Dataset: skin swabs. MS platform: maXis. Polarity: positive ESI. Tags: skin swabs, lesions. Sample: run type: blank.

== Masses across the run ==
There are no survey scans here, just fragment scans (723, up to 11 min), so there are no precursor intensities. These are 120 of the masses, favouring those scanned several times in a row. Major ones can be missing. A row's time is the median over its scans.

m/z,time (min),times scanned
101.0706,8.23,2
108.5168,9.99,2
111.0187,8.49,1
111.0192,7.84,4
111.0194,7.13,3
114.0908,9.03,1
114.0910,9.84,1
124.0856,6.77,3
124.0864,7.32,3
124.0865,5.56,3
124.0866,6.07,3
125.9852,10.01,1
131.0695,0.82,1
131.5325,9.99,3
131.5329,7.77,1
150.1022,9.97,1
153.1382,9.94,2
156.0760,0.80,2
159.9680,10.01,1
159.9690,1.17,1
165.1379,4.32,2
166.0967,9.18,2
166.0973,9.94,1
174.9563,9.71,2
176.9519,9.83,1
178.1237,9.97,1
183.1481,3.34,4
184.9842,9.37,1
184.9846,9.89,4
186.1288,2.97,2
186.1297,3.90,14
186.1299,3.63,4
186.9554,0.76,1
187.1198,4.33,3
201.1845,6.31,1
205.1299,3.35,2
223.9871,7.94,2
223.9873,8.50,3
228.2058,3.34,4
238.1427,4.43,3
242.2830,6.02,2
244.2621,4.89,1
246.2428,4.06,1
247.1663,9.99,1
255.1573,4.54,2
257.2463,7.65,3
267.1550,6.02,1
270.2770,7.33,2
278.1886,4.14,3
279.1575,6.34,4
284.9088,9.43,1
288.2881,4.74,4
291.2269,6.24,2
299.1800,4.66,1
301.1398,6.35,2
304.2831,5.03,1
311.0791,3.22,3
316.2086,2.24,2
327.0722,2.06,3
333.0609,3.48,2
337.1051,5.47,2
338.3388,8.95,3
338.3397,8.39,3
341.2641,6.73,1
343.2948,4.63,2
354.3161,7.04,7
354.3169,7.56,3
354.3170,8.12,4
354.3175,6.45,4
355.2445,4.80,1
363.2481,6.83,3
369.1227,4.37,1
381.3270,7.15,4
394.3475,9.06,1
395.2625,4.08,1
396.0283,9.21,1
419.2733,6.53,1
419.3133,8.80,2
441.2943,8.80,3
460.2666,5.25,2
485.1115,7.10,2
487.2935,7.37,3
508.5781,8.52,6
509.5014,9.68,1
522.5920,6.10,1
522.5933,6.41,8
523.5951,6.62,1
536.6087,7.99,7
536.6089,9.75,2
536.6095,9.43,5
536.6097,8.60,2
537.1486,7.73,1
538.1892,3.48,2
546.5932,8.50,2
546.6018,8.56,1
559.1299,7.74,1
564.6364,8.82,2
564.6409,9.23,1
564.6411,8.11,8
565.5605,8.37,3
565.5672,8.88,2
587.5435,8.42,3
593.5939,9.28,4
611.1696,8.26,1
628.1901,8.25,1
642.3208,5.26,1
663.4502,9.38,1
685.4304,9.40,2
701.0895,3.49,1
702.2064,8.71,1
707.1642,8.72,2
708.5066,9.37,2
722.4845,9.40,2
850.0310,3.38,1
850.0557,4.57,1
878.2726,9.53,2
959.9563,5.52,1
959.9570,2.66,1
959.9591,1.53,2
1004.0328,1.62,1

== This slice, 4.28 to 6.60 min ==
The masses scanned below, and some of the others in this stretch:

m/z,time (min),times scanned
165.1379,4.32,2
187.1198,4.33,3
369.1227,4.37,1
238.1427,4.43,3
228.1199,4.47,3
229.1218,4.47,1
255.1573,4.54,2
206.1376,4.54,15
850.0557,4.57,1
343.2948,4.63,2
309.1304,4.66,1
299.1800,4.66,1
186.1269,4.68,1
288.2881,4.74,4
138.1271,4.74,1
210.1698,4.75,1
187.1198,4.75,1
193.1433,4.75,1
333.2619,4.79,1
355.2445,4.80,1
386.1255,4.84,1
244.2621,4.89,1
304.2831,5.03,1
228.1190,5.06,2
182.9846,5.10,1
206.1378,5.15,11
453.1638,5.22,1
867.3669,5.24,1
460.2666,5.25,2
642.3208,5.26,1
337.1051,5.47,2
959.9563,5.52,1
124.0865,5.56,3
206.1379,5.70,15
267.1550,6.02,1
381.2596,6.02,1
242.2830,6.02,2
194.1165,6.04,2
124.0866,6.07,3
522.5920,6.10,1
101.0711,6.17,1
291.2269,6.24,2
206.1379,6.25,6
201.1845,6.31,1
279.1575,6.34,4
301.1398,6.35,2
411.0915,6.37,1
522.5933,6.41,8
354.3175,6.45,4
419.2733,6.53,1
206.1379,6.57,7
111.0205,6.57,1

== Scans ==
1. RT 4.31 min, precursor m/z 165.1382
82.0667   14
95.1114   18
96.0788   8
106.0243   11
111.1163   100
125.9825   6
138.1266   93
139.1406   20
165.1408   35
Likely formula C10H16N2 ([M+H]+, ion C10H17N2+).

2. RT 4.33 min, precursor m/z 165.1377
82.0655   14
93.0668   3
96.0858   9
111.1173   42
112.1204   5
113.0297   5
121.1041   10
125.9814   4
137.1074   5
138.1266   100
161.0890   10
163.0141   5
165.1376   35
Likely formula C10H16N2 ([M+H]+, ion C10H17N2+).

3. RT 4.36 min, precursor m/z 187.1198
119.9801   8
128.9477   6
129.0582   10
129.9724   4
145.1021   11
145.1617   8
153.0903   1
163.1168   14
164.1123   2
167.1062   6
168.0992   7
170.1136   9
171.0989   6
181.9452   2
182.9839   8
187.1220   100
Appears at about the same time as scan 1, and together they fit one molecule, C10H16N2, as [M+H]+ there and [M+Na]+ here. The ion is then C10H16N2Na+.

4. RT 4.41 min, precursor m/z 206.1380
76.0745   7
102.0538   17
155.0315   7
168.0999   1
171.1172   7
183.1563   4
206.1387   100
Likely formula C9H19NO4 ([M+H]+, ion C9H20NO4+).
Possible structures for C9H19NO4 [M+H]+ (probability):
  Dexpanthenol, CC(C)(CO)C(O)C(=O)NCCCO (37%)
  something else (63%)

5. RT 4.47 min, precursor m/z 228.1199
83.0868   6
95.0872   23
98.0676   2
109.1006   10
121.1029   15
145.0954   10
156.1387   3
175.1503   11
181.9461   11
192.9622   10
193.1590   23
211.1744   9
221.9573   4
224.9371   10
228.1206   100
Ion formula C9H19NNaO4+; adduct and structure open. Another ion of the same compound would help confirm this.

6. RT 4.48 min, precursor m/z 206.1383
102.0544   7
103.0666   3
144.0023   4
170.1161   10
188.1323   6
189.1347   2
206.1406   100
Losses from the precursor: 2 H2O to 170.1161. Tentatively Dexpanthenol, CC(C)(CO)C(O)C(=O)NCCCO or a related isomer (C9H19NO4, [M+H]+).
Possible structures for C9H19NO4 [M+H]+ (probability):
  Dexpanthenol, CC(C)(CO)C(O)C(=O)NCCCO (17%)
  something else (83%)

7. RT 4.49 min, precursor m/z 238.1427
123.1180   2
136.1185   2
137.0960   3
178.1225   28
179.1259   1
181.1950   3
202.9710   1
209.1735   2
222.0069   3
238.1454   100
Losses from the precursor: C2H4O2 to 178.1225. Likely formula C13H19NO3 ([M+H]+, ion C13H20NO3+).

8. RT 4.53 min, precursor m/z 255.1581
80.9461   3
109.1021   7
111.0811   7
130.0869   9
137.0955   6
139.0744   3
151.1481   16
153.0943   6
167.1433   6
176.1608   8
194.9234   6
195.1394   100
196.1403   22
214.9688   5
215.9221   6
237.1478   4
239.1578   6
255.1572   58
Likely formula C14H22O4 ([M+H]+, ion C14H23O4+). A better scan would help confirm this.

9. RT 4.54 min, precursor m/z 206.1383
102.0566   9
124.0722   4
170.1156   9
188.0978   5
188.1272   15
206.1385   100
Likely formula C9H19NO4 ([M+H]+, ion C9H20NO4+).

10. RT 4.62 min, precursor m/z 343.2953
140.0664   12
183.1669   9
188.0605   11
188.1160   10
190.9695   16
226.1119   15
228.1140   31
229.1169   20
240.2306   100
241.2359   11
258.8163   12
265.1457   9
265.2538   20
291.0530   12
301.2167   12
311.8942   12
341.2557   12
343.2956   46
Best ion formula, uncertain: C19H39N2O3+.

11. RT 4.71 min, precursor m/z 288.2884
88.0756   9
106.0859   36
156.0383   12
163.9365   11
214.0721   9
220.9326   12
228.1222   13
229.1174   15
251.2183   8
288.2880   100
Best ion formula, uncertain: C17H38NO2+.

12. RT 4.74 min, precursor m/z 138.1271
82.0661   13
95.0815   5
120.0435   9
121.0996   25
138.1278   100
Losses from the precursor: NH3 to 121.0996. Likely formula C9H15N ([M+H]+, ion C9H16N+).
Possible structures for C9H15N [M+H]+ (probability):
  nona-3,5,7-trien-2-amine, CC=CC=CC=CC(C)N (28%)
  2,3,6-trimethylcyclohexa-1,5-dien-1-amine, CC1=CCC(C)C(C)=C1N (10%)
  nona-1,3,5-trien-1-amine, CCCC=CC=CC=CN (6%)
  something else (56%)

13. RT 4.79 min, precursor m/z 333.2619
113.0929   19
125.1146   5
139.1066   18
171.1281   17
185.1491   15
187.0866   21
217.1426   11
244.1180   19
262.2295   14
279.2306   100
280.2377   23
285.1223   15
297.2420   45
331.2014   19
Losses from the precursor: 2 H2O to 297.2420, 3 H2O to 279.2306. Best ion formula, uncertain: C18H37O5+.
Possible structures for C18H36O5 [M+H]+ (probability):
  Isophloionolic acid, O=C(O)CCCCCCCC(O)C(O)CCCCCCCCO (8%)
  9,10,12-trihydroxyoctadecanoic acid, CCCCCCC(O)CC(O)C(O)CCCCCCCC(=O)O (6%)
  something else (86%)

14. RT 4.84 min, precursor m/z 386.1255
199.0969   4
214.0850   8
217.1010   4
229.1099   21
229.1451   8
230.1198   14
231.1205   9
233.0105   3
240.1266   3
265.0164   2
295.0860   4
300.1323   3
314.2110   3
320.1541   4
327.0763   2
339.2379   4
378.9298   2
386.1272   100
Best ion formula, uncertain: C18H20N5O3S+. A better scan would help confirm this.

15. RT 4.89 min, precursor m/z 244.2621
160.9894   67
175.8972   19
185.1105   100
Best ion formula, uncertain: C15H34NO+.

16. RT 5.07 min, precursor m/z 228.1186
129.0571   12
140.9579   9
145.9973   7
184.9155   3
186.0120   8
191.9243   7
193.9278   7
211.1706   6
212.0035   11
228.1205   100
Ion formula C9H19NNaO4+; adduct and structure open. Another ion of the same compound would help confirm this.

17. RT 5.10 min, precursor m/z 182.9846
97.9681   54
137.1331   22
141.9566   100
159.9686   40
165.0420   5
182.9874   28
Likely iron adduct ion: FeC5H7N2O2+.

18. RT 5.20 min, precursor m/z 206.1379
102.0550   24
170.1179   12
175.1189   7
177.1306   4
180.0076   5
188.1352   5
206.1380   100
Likely formula C9H19NO4 ([M+H]+, ion C9H20NO4+).
Possible structures for C9H19NO4 [M+H]+ (probability):
  Dexpanthenol, CC(C)(CO)C(O)C(=O)NCCCO (22%)
  something else (78%)

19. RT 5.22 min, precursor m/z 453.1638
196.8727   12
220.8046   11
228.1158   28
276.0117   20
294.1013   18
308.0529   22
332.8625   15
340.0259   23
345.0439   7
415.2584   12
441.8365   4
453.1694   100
Ranked ion formulas (unconfirmed): C22H26N2NaO7+ 0.11.

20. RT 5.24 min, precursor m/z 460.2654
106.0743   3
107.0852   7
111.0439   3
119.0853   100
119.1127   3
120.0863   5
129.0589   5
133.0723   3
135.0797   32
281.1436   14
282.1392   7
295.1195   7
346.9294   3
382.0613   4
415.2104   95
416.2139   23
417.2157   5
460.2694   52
Losses from the precursor: C2H7N to 415.2104. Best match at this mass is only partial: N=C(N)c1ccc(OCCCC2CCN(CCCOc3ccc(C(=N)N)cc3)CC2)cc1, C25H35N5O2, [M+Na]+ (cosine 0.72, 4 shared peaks).

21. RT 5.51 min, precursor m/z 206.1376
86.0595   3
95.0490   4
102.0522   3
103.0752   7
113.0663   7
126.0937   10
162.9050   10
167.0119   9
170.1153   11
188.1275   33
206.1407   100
Likely formula C9H19NO4 ([M+H]+, ion C9H20NO4+).
Possible structures for C9H19NO4 [M+H]+ (probability):
  Dexpanthenol, CC(C)(CO)C(O)C(=O)NCCCO (34%)
  something else (66%)

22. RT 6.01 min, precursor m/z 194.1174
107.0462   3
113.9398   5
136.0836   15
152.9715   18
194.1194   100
Best ion formula, uncertain: C11H16NO2+.

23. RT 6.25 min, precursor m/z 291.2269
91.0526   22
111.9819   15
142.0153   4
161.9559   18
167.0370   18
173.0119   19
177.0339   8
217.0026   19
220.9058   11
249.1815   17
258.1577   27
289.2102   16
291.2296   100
Losses from the precursor: C3H6 to 249.1815. Best ion formula, uncertain: C17H32NaO2+. Another ion of the same compound would help confirm this. Much of the strong signal is not assigned to this ion.

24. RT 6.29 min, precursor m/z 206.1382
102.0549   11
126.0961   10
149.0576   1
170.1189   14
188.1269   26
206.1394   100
Likely formula C9H19NO4 ([M+H]+, ion C9H20NO4+).

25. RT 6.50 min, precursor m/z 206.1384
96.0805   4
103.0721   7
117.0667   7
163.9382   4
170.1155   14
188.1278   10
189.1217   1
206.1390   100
Likely formula C9H19NO4 ([M+H]+, ion C9H20NO4+).
Possible structures for C9H19NO4 [M+H]+ (probability):
  Dexpanthenol, CC(C)(CO)C(O)C(=O)NCCCO (37%)
  2-(hydroxymethyl)-6-propylpiperidine-3,4,5-triol, CCCC1NC(CO)C(O)C(O)C1O (4%)
  something else (59%)

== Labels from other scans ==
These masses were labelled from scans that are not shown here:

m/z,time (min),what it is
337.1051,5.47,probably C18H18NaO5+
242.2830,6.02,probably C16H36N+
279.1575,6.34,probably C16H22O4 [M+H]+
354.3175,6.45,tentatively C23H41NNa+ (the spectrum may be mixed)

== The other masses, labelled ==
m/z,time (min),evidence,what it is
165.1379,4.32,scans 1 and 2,probably C10H16N2 [M+H]+
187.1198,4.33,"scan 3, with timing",probably [M+Na]+ of the molecule that gives 165.1379 (C10H16N2)
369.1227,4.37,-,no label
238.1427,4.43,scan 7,probably C13H19NO3 [M+H]+
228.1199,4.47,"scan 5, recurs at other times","probably C9H19NNaO4+ (perhaps background, or a peak's tail)"
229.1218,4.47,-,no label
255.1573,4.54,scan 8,probably C14H22O4 [M+H]+
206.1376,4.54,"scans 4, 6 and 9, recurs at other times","tentatively Dexpanthenol or an isomer, C9H19NO4 [M+H]+ (perhaps background, or a peak's tail)"
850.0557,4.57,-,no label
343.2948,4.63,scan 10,tentatively C19H39N2O3+
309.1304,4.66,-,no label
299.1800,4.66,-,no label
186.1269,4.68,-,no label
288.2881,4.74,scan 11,tentatively C17H38NO2+
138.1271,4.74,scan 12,probably C9H15N [M+H]+
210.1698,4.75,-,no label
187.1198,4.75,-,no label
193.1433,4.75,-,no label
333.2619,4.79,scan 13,tentatively C18H37O5+
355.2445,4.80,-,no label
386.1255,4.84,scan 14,tentatively C18H20N5O3S+
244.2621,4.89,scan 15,tentatively C15H34NO+
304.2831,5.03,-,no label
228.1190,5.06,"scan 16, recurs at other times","probably C9H19NNaO4+ (perhaps background, or a peak's tail)"
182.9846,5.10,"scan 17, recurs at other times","probably an iron adduct ion (perhaps background, or a peak's tail)"
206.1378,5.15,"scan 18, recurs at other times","probably C9H19NO4 [M+H]+ (perhaps background, or a peak's tail)"
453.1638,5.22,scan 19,no label
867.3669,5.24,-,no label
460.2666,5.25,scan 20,no label
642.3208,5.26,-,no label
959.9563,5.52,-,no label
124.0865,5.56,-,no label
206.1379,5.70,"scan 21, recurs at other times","probably C9H19NO4 [M+H]+ (perhaps background, or a peak's tail)"
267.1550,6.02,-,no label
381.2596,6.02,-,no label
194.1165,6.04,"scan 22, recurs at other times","tentatively C11H16NO2+ (perhaps background, or a peak's tail)"
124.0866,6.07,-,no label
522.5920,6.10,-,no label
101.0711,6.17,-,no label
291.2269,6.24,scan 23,tentatively C17H32NaO2+ (the spectrum may be mixed)
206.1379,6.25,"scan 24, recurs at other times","probably C9H19NO4 [M+H]+ (perhaps background, or a peak's tail)"
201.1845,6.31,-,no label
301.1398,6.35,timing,probably [M+Na]+ of the molecule that gives 279.1575 (C16H22O4)
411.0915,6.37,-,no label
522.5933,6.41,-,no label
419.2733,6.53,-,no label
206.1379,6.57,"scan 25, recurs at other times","probably C9H19NO4 [M+H]+ (perhaps background, or a peak's tail)"
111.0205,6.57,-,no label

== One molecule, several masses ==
- At 4.32 min, 2 masses probably come from one molecule, C10H16N2: 165.1379 [M+H]+ and 187.1198 [M+Na]+.
- At 6.34 min, 2 masses probably come from one molecule, C16H22O4: 279.1575 [M+H]+ and 301.1398 [M+Na]+.